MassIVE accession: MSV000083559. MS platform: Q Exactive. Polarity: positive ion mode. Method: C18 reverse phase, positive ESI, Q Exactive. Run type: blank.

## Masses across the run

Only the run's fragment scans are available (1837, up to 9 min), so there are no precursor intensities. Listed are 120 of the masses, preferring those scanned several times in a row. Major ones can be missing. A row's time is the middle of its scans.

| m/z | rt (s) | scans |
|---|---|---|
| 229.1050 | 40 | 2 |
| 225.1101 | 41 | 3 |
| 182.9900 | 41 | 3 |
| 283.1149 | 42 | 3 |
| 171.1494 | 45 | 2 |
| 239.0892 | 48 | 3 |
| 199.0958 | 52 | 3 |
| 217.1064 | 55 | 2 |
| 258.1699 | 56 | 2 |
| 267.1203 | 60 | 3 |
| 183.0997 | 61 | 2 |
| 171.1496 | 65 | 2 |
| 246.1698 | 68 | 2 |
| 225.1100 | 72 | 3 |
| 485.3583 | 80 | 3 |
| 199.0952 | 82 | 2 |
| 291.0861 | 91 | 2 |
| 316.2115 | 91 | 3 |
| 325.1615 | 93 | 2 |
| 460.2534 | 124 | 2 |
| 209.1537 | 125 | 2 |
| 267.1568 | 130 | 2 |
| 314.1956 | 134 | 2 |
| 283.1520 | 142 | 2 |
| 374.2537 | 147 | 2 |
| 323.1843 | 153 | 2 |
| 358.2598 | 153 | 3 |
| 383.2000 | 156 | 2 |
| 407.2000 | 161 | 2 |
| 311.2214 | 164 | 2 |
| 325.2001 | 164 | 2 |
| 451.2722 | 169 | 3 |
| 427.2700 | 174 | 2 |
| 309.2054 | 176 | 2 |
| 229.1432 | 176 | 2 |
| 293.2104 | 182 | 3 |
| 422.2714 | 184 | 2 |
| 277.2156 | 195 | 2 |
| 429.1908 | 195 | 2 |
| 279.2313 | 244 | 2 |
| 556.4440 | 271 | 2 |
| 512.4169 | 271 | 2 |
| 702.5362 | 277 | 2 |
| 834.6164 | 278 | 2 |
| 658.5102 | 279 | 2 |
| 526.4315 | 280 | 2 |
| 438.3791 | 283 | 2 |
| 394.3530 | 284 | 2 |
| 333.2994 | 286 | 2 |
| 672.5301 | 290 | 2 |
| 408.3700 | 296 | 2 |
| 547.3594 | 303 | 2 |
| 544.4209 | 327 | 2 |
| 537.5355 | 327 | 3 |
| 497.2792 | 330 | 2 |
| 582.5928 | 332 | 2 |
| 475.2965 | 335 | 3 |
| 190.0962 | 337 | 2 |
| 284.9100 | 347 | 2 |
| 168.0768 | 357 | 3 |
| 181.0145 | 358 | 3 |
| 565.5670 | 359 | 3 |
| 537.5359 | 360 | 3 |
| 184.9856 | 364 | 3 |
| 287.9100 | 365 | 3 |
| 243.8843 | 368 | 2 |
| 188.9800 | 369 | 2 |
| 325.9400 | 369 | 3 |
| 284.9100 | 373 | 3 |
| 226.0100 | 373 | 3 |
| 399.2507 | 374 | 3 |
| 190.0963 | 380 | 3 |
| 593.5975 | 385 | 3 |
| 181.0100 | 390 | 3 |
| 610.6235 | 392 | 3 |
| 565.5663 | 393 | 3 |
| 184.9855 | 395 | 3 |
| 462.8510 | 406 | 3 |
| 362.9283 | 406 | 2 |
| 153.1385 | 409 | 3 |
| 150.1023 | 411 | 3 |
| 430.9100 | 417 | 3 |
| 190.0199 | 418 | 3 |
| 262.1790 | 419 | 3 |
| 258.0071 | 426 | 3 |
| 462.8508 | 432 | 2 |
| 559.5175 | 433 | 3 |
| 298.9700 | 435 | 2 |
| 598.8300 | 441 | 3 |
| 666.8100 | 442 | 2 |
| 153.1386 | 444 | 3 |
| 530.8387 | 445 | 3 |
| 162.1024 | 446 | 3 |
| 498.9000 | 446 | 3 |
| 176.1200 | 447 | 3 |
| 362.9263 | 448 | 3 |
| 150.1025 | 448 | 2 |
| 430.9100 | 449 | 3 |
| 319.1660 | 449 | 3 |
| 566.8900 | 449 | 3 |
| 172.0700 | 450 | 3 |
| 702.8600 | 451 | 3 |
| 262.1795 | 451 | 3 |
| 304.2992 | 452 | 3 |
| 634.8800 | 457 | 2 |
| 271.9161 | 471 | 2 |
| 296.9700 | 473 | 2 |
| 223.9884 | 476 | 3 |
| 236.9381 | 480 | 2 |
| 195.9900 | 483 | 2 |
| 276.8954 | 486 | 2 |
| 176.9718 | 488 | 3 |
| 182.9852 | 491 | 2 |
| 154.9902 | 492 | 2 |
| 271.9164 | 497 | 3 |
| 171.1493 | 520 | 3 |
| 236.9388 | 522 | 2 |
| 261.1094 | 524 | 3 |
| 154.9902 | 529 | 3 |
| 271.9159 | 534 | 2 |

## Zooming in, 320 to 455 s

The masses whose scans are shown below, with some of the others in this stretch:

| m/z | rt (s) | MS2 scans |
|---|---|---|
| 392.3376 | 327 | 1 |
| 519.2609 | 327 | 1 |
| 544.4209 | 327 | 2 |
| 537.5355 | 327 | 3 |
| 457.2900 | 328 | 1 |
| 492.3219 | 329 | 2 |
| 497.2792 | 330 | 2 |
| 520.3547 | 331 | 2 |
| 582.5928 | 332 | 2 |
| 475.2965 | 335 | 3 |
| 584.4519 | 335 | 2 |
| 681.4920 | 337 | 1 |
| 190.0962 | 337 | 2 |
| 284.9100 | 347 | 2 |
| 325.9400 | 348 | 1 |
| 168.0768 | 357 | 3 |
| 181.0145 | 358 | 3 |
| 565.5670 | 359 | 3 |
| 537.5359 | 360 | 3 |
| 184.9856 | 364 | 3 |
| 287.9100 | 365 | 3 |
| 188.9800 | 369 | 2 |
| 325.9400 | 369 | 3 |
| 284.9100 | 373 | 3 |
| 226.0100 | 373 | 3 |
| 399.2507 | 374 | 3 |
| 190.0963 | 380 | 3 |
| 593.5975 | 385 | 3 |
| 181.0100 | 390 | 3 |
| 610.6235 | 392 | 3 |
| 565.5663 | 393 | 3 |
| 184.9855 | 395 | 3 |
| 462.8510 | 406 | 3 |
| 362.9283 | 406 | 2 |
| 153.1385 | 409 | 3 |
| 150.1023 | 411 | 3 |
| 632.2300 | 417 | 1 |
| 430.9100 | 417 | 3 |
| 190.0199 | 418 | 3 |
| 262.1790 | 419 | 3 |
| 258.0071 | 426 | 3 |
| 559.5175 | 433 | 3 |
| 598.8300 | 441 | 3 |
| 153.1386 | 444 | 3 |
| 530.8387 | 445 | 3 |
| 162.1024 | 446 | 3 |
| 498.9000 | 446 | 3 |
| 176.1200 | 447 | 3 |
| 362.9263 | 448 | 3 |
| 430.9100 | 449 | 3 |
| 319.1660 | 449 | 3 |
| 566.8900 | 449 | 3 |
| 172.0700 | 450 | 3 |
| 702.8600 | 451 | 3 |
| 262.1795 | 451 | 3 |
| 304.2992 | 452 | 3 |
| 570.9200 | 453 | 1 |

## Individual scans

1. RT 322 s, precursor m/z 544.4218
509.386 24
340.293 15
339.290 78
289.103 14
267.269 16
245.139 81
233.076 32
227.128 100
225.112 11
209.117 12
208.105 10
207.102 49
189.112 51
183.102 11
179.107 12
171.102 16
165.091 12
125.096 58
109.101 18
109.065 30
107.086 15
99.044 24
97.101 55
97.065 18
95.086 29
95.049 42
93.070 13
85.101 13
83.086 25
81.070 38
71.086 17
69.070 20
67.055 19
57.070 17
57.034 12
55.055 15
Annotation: Best ion formula, uncertain: C30H58NO7+.
Assigned peaks:
  55.055 = C4H7+
  57.034 = C3H5O+
  57.070 = C4H9+
  67.055 = C5H7+
  69.070 = C5H9+
  71.086 = C5H11+
  81.070 = C6H9+
  83.086 = C6H11+
  85.101 = C6H13+
  93.070 = C7H9+
  95.049 = C6H7O+
  95.086 = C7H11+
  97.065 = C6H9O+
  97.101 = C7H13+
  99.044 = C5H7O2+
  107.086 = C8H11+
  109.065 = C7H9O+
  109.101 = C8H13+
  125.096 = C8H13O+
  165.091 = C10H13O2+
  171.102 = C9H15O3+
  179.107 = C11H15O2+
  183.102 = C10H15O3+
  189.112 = C9H17O4+
  207.102 = C12H15O3+
  209.117 = C12H17O3+
  225.112 = C12H17O4+
  227.128 = C12H19O4+
  245.139 = C12H21O5+
  267.269 = C18H35O+
  339.290 = C21H39O3+
  509.386 = C30H53O6+ loss of H2O + NH3

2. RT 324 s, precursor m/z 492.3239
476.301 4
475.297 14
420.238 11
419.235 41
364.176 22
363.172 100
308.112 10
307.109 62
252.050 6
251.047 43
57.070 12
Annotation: [M+NH4]+ of C28H43O4P; best candidate, uncertain: bis(2,4-ditert-butylphenyl) hydrogen phosphate, CC(C)(C)c1ccc(OP(=O)(O)Oc2ccc(C(C)(C)C)cc2C(C)(C)C)c(C(C)(C)C)c1. Likely class: Organic phosphoric acids and derivatives.
Chance of each structure for C28H43O4P [M+NH4]+:
  bis(2,4-ditert-butylphenyl) hydrogen phosphate, CC(C)(C)c1ccc(OP(=O)(O)Oc2ccc(C(C)(C)C)cc2C(C)(C)C)c(C(C)(C)C)c1: 0.64
  bis(2,6-ditert-butylphenyl) hydrogen phosphate, CC(C)(C)c1cccc(C(C)(C)C)c1OP(=O)(O)Oc1c(C(C)(C)C)cccc1C(C)(C)C: 0.04
  bis(3,5-ditert-butylphenyl) hydrogen phosphate, CC(C)(C)c1cc(OP(=O)(O)Oc2cc(C(C)(C)C)cc(C(C)(C)C)c2)cc(C(C)(C)C)c1: 0.03
  none of these: 0.29
Assigned peaks:
  57.070 = C4H9+
  251.047 = C12H12O4P+
  307.109 = C16H20O4P+
  363.172 = C20H28O4P+
  419.235 = C24H36O4P+ loss of C4H11N
  475.297 = C28H44O4P+ loss of NH3

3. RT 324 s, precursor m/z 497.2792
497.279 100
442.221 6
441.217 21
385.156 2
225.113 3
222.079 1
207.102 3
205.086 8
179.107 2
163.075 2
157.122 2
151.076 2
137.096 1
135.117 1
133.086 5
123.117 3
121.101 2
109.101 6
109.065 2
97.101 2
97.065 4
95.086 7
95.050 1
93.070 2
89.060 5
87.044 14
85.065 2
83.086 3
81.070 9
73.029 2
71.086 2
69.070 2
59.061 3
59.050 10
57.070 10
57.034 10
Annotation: Elutes with scan 2, and together they fit one molecule, C28H43O4P, as [M+NH4]+ there and [M+Na]+ here. That would make the ion C28H43NaO4P+.
Assigned peaks:
  57.034 = C3H5O+
  57.070 = C4H9+
  59.050 = C3H7O+
  69.070 = C5H9+
  71.086 = C5H11+
  81.070 = C6H9+
  83.086 = C6H11+
  85.065 = C5H9O+
  93.070 = C7H9+
  95.050 = C6H7O+
  95.086 = C7H11+
  97.065 = C6H9O+
  97.101 = C7H13+
  109.065 = C7H9O+
  109.101 = C8H13+
  121.101 = C9H13+
  123.117 = C9H15+
  135.117 = C10H15+
  137.096 = C9H13O+
  385.156 = C20H27NaO4P+
  441.217 = C24H35NaO4P+ loss of C4H8
  497.279 = C28H43NaO4P+ (precursor)

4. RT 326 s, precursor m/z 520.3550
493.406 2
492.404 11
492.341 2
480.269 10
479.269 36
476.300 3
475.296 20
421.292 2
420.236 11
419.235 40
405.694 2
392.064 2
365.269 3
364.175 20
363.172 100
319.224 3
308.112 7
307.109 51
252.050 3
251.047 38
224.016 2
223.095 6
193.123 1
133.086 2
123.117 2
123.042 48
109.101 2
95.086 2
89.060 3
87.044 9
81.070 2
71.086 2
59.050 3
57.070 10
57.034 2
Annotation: Best ion formula, uncertain: C30H51NO4P+. This scan alone may not settle the call.
Chance of each structure for C30H47O4P [M+NH4]+:
  bis(2,4-ditert-butylphenyl) ethyl phosphate, CCOP(=O)(Oc1ccc(C(C)(C)C)cc1C(C)(C)C)Oc1ccc(C(C)(C)C)cc1C(C)(C)C: 0.28
  none of these: 0.72
Assigned peaks:
  57.070 = C4H9+
  251.047 = C12H12O4P+
  307.109 = C16H20O4P+
  363.172 = C20H28O4P+
  419.235 = C24H36O4P+
  475.296 = C28H44O4P+ loss of C2H7N

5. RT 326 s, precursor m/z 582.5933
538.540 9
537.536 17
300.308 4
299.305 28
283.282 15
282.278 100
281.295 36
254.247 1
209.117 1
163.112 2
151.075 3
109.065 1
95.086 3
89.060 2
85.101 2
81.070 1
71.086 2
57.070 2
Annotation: Best ion formula, uncertain: C36H76N3O2+.
Chance of each structure for C36H72N2O2 [M+NH4]+:
  N-[2-(hexadecanoylamino)ethyl]octadecanamide, CCCCCCCCCCCCCCCCCC(=O)NCCNC(=O)CCCCCCCCCCCCCCC: 0.16
  none of these: 0.84
Assigned peaks:
  281.295 = C18H37N2+
  282.278 = C18H36NO+
  299.305 = C18H39N2O+
  537.536 = C34H69N2O2+ loss of C2H7N

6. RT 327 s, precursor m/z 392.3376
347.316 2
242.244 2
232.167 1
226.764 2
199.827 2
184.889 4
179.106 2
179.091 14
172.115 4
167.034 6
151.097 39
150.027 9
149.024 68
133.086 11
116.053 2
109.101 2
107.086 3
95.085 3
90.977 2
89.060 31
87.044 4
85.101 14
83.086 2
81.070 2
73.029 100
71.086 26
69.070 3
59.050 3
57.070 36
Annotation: Ion C21H46NO5+, likely [M+NH4]+ of C21H42O5; structure open.
Chance of each structure for C21H42O5 [M+NH4]+:
  CCCCCCCCCCCCCCOCCOCCOCCOC=O (in silico): 0.19
  none of these: 0.81
Assigned peaks:
  57.070 = C4H9+
  71.086 = C5H11+
  73.029 = C3H5O2+
  85.101 = C6H13+
  151.097 = C6H15O4+
  179.091 = C7H15O5+

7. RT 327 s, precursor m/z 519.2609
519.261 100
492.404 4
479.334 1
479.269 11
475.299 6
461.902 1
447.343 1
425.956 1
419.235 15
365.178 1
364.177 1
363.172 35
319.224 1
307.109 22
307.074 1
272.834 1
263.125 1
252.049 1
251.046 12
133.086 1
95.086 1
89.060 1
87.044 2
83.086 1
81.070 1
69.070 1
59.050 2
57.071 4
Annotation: Appears at about the same time as scan 2, and the two masses fit one molecule, C28H43O4P, as [M+NH4]+ there and [M+2Na-H]+ here. From this scan alone: Small ions: 87.044 C4H7O2+, 59.050 C3H7O+, 57.071 C4H9+. Formula: undetermined. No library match.

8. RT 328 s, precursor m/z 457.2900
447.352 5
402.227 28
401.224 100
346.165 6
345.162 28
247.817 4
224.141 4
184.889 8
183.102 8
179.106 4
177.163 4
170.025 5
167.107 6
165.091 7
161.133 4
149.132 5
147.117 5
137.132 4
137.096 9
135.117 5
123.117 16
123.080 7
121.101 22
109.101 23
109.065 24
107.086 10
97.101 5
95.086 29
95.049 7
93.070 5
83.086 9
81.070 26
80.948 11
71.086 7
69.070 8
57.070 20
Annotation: Small ions: 149.132 C11H17+, 135.117 C10H15+, 123.117 C9H15+, 121.101 C9H13+, 109.101 C8H13+, 107.086 C8H11+, 95.086 C7H11+, 83.086 C6H11+, 81.070 C6H9+, 71.086 C5H11+, 69.070 C5H9+, 57.070 C4H9+. Formula: undetermined. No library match.

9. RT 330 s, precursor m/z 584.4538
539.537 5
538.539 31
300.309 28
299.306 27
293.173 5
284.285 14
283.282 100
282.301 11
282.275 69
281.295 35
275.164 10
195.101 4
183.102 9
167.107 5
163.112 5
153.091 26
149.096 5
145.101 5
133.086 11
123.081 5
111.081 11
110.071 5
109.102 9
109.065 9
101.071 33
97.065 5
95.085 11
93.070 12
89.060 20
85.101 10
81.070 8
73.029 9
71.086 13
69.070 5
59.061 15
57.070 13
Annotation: Ion C33H62NO7+, likely [M+NH4]+ of C33H58O7; structure open. Much of the strong signal is not assigned to this ion.

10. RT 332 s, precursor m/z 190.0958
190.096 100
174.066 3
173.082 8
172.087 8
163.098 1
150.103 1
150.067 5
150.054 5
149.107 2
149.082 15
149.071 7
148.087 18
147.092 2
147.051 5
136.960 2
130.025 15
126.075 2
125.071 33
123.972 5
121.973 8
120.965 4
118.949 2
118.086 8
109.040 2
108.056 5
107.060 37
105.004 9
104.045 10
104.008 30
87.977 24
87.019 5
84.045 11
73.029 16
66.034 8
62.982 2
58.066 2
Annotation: Small ions: 118.086 C5H12NO2+, 107.060 C6H7N2+, 84.045 C4H6NO+, 66.034 C4H4N+. Formula: undetermined. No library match.

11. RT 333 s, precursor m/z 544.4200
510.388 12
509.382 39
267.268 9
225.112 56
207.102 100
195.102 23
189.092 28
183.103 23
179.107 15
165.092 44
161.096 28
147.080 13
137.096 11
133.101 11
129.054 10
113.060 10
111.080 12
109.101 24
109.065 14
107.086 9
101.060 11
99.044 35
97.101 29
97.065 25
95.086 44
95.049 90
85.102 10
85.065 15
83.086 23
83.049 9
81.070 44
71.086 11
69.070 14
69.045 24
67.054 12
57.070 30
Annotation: Ion C30H58NO7+, likely [M+NH4]+ of C30H54O7; structure open.
Assigned peaks:
  57.070 = C4H9+
  67.054 = C5H7+
  69.070 = C5H9+
  71.086 = C5H11+
  81.070 = C6H9+
  83.049 = C5H7O+
  83.086 = C6H11+
  85.065 = C5H9O+
  85.102 = C6H13+
  95.049 = C6H7O+
  95.086 = C7H11+
  97.065 = C6H9O+
  97.101 = C7H13+
  99.044 = C5H7O2+
  101.060 = C5H9O2+
  107.086 = C8H11+
  109.065 = C7H9O+
  109.101 = C8H13+
  111.080 = C7H11O+
  113.060 = C6H9O2+
  129.054 = C6H9O3+
  133.101 = C10H13+
  137.096 = C9H13O+
  147.080 = C10H11O+
  161.096 = C11H13O+
  165.092 = C10H13O2+
  179.107 = C11H15O2+
  183.103 = C10H15O3+
  189.092 = C12H13O2+
  195.102 = C11H15O3+
  207.102 = C12H15O3+
  225.112 = C12H17O4+
  267.268 = C18H35O+
  509.382 = C30H53O6+ loss of H2O + NH3

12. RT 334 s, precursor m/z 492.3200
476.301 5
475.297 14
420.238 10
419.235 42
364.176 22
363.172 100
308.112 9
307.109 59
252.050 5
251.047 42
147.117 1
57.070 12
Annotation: [M+NH4]+ of C28H43O4P; best candidate, uncertain: bis(2,4-ditert-butylphenyl) hydrogen phosphate, CC(C)(C)c1ccc(OP(=O)(O)Oc2ccc(C(C)(C)C)cc2C(C)(C)C)c(C(C)(C)C)c1. Likely class: Organic phosphoric acids and derivatives.
Chance of each structure for C28H43O4P [M+NH4]+:
  bis(2,4-ditert-butylphenyl) hydrogen phosphate, CC(C)(C)c1ccc(OP(=O)(O)Oc2ccc(C(C)(C)C)cc2C(C)(C)C)c(C(C)(C)C)c1: 0.64
  bis(2,6-ditert-butylphenyl) hydrogen phosphate, CC(C)(C)c1cccc(C(C)(C)C)c1OP(=O)(O)Oc1c(C(C)(C)C)cccc1C(C)(C)C: 0.04
  bis(3,5-ditert-butylphenyl) hydrogen phosphate, CC(C)(C)c1cc(OP(=O)(O)Oc2cc(C(C)(C)C)cc(C(C)(C)C)c2)cc(C(C)(C)C)c1: 0.03
  none of these: 0.29
Assigned peaks:
  57.070 = C4H9+
  251.047 = C12H12O4P+
  307.109 = C16H20O4P+
  363.172 = C20H28O4P+
  419.235 = C24H36O4P+ loss of C4H11N
  475.297 = C28H44O4P+ loss of NH3

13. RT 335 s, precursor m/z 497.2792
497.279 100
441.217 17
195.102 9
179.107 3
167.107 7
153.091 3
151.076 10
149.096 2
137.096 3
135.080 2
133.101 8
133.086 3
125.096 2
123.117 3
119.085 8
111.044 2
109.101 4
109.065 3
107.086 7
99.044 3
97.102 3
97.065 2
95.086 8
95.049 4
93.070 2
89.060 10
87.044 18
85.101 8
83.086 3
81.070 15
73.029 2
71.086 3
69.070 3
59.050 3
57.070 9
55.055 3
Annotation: Elutes with scan 2, and together they fit one molecule, C28H43O4P, as [M+NH4]+ there and [M+Na]+ here. So this ion is probably C28H43NaO4P+.
Assigned peaks:
  55.055 = C4H7+
  57.070 = C4H9+
  59.050 = C3H7O+
  69.070 = C5H9+
  71.086 = C5H11+
  81.070 = C6H9+
  83.086 = C6H11+
  85.101 = C6H13+
  93.070 = C7H9+
  95.049 = C6H7O+
  95.086 = C7H11+
  97.065 = C6H9O+
  97.102 = C7H13+
  107.086 = C8H11+
  109.065 = C7H9O+
  109.101 = C8H13+
  119.085 = C9H11+
  123.117 = C9H15+
  125.096 = C8H13O+
  133.101 = C10H13+
  135.080 = C9H11O+
  137.096 = C9H13O+
  149.096 = C10H13O+
  441.217 = C24H35NaO4P+ loss of C4H8
  497.279 = C28H43NaO4P+ (precursor)

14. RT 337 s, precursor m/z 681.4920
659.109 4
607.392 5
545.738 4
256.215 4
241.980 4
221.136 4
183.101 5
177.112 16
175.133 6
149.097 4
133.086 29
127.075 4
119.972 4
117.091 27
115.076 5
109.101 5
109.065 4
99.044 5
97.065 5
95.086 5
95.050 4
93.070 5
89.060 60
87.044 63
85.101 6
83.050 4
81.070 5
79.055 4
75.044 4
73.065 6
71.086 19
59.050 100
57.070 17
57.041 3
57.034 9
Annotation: Small ions: 109.101 C8H13+, 89.060 C4H9O2+, 87.044 C4H7O2+, 85.101 C6H13+, 81.070 C6H9+, 71.086 C5H11+, 59.050 C3H7O+, 57.070 C4H9+, 57.034 C3H5O+. Candidate ion formulas, none certain: C39H69O9+ 0.36. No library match.

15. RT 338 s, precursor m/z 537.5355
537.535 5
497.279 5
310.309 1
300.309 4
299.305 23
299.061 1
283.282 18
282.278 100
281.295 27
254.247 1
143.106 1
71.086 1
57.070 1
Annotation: Tentatively N-[2-(hexadecanoylamino)ethyl]hexadecanamide, CCCCCCCCCCCCCCCC(=O)NCCNC(=O)CCCCCCCCCCCCCCC or a related isomer (C34H68N2O2, [M+H]+). Likely class: Fatty Acyls.
Assigned peaks:
  281.295 = C18H37N2+
  282.278 = C18H36NO+
  299.305 = C18H39N2O+
  537.535 = C34H69N2O2+ (precursor)

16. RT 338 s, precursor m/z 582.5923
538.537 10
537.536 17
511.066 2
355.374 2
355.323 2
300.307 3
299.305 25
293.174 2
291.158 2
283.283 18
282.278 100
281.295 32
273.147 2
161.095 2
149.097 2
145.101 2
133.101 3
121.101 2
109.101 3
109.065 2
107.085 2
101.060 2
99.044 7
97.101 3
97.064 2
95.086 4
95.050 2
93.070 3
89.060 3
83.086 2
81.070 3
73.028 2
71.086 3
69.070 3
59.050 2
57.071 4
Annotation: Tentatively N-[2-(hexadecanoylamino)ethyl]octadecanamide, CCCCCCCCCCCCCCCCCC(=O)NCCNC(=O)CCCCCCCCCCCCCCC or a related isomer (C36H72N2O2, [M+NH4]+).
Assigned peaks:
  99.044 = C5H7O2+
  281.295 = C18H37N2+
  282.278 = C18H36NO+
  299.305 = C18H39N2O+
  537.536 = C34H69N2O2+ loss of C2H7N

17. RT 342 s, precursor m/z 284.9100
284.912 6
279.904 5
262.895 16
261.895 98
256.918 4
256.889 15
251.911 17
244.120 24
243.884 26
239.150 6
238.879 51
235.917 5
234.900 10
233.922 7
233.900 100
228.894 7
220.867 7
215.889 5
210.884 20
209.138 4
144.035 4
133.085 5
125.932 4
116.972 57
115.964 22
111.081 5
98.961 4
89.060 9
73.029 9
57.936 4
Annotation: Reads as inorganic or metal-containing ion.

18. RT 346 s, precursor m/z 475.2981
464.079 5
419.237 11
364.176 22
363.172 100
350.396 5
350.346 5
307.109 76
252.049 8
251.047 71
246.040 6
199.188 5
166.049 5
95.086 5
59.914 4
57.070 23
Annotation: Ion C28H44O4P+, likely [M+H]+ of C28H43O4P; structure open.
Assigned peaks:
  57.070 = C4H9+
  95.086 = C7H11+
  251.047 = C12H12O4P+
  307.109 = C16H20O4P+
  363.172 = C20H28O4P+
  419.237 = C24H36O4P+ loss of C4H8

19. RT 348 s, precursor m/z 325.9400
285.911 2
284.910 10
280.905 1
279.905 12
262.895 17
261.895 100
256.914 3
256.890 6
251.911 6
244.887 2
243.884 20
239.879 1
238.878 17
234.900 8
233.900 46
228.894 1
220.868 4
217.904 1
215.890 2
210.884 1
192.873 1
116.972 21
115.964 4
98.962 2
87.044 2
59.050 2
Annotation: Reads as inorganic or metal-containing ion.

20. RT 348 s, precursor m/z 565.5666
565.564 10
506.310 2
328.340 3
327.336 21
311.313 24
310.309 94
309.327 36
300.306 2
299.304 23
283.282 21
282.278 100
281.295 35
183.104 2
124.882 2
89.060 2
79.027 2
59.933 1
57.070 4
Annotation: Likely N-[2-(hexadecanoylamino)ethyl]octadecanamide, CCCCCCCCCCCCCCCCCC(=O)NCCNC(=O)CCCCCCCCCCCCCCC or a close isomer (C36H72N2O2, [M+H]+).
Assigned peaks:
  57.070 = C4H9+
  281.295 = C18H37N2+
  282.278 = C18H36NO+
  299.304 = C18H39N2O+
  309.327 = C20H41N2+
  310.309 = C20H40NO+
  327.336 = C20H43N2O+
  565.564 = C36H73N2O2+ (precursor)

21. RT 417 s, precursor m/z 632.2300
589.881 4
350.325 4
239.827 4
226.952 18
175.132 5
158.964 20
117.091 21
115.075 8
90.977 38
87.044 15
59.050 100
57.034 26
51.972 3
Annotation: Small ions: 87.044 C4H7O2+, 59.050 C3H7O+, 57.034 C3H5O+. Formula: undetermined. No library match.

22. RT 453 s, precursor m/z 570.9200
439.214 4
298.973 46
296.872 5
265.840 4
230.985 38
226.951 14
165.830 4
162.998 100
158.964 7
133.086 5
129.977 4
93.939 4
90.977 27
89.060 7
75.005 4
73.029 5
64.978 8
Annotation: Reads as inorganic or metal-containing ion.

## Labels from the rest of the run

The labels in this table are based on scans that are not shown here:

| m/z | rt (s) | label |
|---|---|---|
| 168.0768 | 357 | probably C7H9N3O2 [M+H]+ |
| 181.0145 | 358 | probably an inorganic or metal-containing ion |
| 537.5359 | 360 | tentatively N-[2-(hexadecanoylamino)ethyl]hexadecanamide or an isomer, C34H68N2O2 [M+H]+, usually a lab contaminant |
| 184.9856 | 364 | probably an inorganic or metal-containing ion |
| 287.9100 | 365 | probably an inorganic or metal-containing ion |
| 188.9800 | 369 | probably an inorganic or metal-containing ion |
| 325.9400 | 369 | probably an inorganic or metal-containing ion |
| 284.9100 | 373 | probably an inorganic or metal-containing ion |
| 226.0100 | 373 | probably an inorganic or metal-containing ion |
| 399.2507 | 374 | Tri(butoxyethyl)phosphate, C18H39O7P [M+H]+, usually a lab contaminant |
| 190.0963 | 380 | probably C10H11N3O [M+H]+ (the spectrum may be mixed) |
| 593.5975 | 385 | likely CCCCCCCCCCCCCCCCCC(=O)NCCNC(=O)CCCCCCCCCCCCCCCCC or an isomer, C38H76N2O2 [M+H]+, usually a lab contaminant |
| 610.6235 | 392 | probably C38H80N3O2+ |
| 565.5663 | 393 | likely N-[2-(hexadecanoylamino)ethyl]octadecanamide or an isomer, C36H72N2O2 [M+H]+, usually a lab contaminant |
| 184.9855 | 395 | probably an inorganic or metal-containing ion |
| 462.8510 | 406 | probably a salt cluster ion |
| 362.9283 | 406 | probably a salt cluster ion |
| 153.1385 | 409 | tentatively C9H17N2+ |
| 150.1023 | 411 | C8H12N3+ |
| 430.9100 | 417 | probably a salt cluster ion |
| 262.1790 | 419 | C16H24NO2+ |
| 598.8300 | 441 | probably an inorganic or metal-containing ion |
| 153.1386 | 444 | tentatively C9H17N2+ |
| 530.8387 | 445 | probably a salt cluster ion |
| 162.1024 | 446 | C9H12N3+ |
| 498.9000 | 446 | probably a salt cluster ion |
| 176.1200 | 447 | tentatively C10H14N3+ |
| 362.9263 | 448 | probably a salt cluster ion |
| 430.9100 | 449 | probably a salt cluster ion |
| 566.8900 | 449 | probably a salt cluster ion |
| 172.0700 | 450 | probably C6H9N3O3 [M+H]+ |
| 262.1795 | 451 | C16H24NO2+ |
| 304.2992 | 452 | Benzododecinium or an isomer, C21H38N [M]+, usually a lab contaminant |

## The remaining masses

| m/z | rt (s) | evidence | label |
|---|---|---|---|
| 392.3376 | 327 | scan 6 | probably C21H42O5 [M+NH4]+ |
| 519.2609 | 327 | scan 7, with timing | probably [M+2Na-H]+ of the molecule that gives 492.3219 (C28H43O4P), usually a lab contaminant |
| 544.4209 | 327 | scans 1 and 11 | probably C30H54O7 [M+NH4]+ |
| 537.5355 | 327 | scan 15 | tentatively N-[2-(hexadecanoylamino)ethyl]hexadecanamide or an isomer, C34H68N2O2 [M+H]+, usually a lab contaminant |
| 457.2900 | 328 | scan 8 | unknown |
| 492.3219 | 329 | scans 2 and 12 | tentatively bis(2,4-ditert-butylphenyl) hydrogen phosphate, C28H43O4P [M+NH4]+, usually a lab contaminant |
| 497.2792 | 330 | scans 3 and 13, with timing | probably [M+Na]+ of the molecule that gives 492.3219 (C28H43O4P), usually a lab contaminant |
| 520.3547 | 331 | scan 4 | tentatively C30H51NO4P+ |
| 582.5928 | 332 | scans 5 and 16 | tentatively N-[2-(hexadecanoylamino)ethyl]octadecanamide or an isomer, C36H72N2O2 [M+NH4]+, usually a lab contaminant |
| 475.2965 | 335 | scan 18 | probably C28H43O4P [M+H]+ |
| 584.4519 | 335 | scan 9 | probably C33H58O7 [M+NH4]+ (the spectrum may be mixed) |
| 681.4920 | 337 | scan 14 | unknown |
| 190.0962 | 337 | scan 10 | unknown |
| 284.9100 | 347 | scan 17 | probably an inorganic or metal-containing ion |
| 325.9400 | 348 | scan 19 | probably an inorganic or metal-containing ion |
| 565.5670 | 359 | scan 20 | likely N-[2-(hexadecanoylamino)ethyl]octadecanamide or an isomer, C36H72N2O2 [M+H]+, usually a lab contaminant |
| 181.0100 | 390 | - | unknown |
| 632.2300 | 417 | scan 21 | unknown |
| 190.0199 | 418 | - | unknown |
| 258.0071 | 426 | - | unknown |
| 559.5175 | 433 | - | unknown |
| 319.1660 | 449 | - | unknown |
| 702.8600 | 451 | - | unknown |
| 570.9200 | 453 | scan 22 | probably an inorganic or metal-containing ion |

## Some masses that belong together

- At 329 s, 3 masses probably come from one molecule, tentatively bis(2,4-ditert-butylphenyl) hydrogen phosphate (C28H43O4P), usually a lab contaminant: 492.3219 [M+NH4]+, 497.2792 [M+Na]+ and 519.2609 [M+2Na-H]+.